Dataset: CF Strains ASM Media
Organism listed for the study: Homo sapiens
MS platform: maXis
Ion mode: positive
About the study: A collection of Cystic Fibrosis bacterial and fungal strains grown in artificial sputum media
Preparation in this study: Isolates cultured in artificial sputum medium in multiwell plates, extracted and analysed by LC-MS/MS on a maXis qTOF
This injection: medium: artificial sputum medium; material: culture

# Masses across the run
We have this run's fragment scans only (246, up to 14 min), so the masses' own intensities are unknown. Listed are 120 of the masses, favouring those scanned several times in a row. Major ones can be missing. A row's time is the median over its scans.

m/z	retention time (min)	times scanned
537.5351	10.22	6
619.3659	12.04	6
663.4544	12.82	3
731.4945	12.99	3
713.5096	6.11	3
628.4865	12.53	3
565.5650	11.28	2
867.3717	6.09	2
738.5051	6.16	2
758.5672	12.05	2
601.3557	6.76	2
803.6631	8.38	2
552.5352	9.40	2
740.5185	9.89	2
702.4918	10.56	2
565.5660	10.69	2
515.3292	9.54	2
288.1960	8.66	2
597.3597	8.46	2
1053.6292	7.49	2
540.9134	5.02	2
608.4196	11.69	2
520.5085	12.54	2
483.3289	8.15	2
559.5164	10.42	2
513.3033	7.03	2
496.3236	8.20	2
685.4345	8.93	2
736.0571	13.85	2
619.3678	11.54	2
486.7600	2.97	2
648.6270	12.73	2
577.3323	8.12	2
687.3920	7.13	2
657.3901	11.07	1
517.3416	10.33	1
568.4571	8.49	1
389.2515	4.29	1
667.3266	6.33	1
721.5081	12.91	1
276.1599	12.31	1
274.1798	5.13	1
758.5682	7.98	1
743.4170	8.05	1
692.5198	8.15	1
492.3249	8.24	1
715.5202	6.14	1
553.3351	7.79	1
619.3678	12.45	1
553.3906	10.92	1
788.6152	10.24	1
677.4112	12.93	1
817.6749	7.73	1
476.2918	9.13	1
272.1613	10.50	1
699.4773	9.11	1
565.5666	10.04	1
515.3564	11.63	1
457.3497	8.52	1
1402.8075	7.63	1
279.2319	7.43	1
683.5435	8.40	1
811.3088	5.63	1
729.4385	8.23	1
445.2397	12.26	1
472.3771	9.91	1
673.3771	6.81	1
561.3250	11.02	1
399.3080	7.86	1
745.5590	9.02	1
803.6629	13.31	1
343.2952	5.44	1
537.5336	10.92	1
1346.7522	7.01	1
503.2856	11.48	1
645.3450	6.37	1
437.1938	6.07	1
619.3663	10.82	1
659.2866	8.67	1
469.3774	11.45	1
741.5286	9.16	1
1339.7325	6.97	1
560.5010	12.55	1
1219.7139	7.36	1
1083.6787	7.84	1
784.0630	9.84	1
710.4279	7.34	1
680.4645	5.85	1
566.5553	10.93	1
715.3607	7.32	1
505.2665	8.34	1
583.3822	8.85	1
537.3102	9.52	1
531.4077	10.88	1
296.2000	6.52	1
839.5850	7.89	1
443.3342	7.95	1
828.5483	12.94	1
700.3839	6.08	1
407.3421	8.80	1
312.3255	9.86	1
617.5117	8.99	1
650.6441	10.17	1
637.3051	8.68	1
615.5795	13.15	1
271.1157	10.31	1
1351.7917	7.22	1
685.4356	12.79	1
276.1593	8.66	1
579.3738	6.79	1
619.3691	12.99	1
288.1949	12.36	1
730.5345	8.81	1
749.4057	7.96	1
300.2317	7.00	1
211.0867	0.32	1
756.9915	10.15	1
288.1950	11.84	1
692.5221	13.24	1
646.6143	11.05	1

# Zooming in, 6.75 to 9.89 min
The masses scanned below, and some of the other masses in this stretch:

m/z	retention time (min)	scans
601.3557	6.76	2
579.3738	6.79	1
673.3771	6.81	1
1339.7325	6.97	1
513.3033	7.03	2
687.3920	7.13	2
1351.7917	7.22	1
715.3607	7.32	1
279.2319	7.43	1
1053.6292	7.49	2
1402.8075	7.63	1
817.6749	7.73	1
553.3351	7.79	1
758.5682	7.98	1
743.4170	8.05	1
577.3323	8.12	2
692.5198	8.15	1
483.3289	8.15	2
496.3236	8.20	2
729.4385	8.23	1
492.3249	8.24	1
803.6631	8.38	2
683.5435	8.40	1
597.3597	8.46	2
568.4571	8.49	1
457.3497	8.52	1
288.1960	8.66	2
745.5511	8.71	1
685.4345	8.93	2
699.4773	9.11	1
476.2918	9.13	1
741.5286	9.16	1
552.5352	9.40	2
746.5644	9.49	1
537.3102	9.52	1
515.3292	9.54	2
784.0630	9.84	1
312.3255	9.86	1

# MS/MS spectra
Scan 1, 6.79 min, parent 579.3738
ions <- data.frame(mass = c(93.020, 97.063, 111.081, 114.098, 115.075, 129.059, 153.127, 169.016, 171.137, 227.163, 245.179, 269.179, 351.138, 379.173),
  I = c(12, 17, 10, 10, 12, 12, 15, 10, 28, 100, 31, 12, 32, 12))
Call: By mass alone: 111.081 C7H11O+.

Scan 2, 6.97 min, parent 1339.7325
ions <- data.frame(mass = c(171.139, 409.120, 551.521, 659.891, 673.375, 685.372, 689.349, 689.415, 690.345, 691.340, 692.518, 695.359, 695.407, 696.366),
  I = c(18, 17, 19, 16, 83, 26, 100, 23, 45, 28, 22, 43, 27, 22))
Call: Tentative composition C64H116KO26+. This ion alone may not settle the call. Much of the strong signal is not assigned to this ion.

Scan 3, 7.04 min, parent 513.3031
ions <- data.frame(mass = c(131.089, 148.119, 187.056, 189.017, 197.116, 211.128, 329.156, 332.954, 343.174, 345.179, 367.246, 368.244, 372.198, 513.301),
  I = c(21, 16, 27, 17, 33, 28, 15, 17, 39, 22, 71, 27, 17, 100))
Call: Mass differences fit C6H10O4 to 367.246.

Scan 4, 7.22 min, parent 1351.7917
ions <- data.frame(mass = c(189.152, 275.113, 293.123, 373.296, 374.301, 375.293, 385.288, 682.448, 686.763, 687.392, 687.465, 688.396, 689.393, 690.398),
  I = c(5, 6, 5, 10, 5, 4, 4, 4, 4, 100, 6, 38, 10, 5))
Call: Tentative composition C66H120NaO26+. This ion alone may not settle the call. Much of the strong signal is not assigned to this ion.

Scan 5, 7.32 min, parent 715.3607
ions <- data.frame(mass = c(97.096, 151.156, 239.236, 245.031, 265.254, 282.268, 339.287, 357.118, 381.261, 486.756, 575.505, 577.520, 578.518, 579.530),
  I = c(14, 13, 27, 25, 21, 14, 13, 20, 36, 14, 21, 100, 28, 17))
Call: No annotation.

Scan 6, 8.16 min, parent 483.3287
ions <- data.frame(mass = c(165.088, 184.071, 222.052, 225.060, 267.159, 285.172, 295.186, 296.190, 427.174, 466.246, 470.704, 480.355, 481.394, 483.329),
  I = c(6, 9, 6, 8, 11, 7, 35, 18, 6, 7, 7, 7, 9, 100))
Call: Unknown.

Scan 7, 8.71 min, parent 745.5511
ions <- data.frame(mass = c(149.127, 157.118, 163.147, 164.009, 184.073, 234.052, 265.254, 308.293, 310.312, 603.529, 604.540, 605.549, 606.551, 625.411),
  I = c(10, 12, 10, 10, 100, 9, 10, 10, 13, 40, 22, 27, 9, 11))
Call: Tentative composition C40H78N2O8P+.
Peak assignments:
m/z 604.540 C35H75NO4P+ loss of C5H3NO4
m/z 310.312 C20H40NO+
m/z 308.293 C20H38NO+
m/z 265.254 C18H33O+
m/z 234.052 C8H13NO5P+
m/z 184.073 C5H15NO4P+
m/z 163.147 C12H19+

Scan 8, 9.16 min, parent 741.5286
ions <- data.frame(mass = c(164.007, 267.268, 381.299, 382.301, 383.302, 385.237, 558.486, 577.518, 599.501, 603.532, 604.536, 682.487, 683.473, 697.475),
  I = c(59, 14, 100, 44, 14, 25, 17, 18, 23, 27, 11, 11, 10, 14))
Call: Tentative composition C41H75NO8P+. What was isolated is the M+1 isotope of that ion.

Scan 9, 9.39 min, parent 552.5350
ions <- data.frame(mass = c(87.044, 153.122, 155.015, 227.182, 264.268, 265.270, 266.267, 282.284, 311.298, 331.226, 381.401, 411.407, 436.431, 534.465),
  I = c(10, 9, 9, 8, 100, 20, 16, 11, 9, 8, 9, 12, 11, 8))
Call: Ion C35H70NO3+, likely [M+H]+ of C35H69NO3; structure open.
Peak assignments:
m/z 264.268 C18H34N+
m/z 87.044 C4H7O2+

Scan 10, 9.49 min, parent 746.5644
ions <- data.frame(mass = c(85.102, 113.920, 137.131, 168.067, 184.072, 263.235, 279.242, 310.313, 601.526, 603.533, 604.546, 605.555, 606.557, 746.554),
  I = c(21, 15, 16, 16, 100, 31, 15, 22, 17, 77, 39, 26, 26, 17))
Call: Ion C41H81NO8P+, likely [M+H]+ of C41H80NO8P; structure open.
Peak assignments:
m/z 606.557 C35H77NO4P+ loss of C6H4O4
m/z 605.555 C39H73O4+ loss of C2H8NO4P
m/z 603.533 C39H71O4+
m/z 310.313 C20H40NO+
m/z 184.072 C5H15NO4P+
m/z 168.067 C8H10NO3+
m/z 137.131 C10H17+
m/z 85.102 C6H13+

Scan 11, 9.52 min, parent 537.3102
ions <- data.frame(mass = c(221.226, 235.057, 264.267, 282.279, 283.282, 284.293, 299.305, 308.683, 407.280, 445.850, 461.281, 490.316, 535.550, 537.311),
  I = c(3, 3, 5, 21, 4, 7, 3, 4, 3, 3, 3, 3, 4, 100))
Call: Tentative composition C31H47NaO4P+. This ion alone may not settle the call.

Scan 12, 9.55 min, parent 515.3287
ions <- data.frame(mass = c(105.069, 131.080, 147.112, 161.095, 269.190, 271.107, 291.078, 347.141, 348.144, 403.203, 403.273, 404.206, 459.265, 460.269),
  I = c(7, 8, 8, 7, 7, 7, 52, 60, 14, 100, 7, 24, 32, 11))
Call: Ion C31H48O4P+, likely [M+H]+ of C31H47O4P; structure open.
Candidates for C31H47O4P [M+H]+, with the chance of each:
CC(=O)CP(=O)(Oc1ccc(C(C)(C)C)cc1C(C)(C)C)Oc1ccc(C(C)(C)C)cc1C(C)(C)C (in silico), p=0.06
CC(C)(C)c1cc2c(c(C(C)(C)C)c1)OP(=O)(O)Oc1c(cc(C(C)(C)C)cc1C(C)(C)C)CCC2, p=0.06
none of these, p=0.88
Peak assignments:
m/z 459.265 C27H40O4P+ loss of C4H8
m/z 403.203 C23H32O4P+ loss of C8H16
m/z 347.141 C19H24O4P+ loss of C12H24
m/z 291.078 C15H16O4P+
m/z 271.107 C13H20O4P+
m/z 161.095 C11H13O+
m/z 105.069 C8H9+

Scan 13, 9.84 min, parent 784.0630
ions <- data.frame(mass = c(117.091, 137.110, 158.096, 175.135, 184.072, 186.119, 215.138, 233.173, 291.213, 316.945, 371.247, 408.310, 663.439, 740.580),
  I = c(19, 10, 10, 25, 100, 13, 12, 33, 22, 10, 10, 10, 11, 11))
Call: By mass alone: 158.096 C11H12N+.

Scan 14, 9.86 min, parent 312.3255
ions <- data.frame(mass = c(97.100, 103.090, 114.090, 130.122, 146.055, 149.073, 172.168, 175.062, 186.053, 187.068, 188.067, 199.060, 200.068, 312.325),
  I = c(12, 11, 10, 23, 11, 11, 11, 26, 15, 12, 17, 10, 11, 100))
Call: Tentative composition C20H42NO+. This scan alone may not settle the call.

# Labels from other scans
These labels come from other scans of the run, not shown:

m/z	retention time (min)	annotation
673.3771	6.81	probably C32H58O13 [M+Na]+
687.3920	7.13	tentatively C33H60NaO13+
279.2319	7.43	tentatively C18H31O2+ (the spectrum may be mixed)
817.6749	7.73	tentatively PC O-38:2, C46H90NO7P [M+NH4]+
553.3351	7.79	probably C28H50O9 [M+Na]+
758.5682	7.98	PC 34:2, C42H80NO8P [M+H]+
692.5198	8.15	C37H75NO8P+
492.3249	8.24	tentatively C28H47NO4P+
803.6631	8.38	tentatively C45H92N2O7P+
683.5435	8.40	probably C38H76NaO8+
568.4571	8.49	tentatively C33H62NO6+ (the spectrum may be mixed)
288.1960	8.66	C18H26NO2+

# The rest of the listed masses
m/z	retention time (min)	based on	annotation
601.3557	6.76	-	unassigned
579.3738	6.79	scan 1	unassigned
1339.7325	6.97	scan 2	tentatively C64H116KO26+ (the spectrum may be mixed)
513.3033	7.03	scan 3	unassigned
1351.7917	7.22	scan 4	tentatively C66H120NaO26+ (the spectrum may be mixed)
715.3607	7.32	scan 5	unassigned
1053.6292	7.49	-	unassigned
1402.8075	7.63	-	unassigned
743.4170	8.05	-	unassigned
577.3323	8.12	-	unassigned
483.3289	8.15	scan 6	unassigned
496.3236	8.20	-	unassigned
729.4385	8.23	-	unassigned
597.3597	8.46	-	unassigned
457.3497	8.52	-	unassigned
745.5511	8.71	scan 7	tentatively C40H78N2O8P+
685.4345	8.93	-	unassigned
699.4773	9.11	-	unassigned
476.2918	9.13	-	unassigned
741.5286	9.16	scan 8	perhaps an isotope peak of C41H75NO8P+
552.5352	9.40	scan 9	probably C35H69NO3 [M+H]+
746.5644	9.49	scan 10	probably C41H80NO8P [M+H]+
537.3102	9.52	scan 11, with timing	probably [M+Na]+ of the molecule that gives 515.3292 (C31H47O4P)
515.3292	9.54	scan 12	probably C31H47O4P [M+H]+
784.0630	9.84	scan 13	unassigned
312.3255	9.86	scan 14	tentatively C20H42NO+

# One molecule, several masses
- At 9.54 min, 2 masses probably come from one molecule, C31H47O4P: 515.3292 [M+H]+ and 537.3102 [M+Na]+.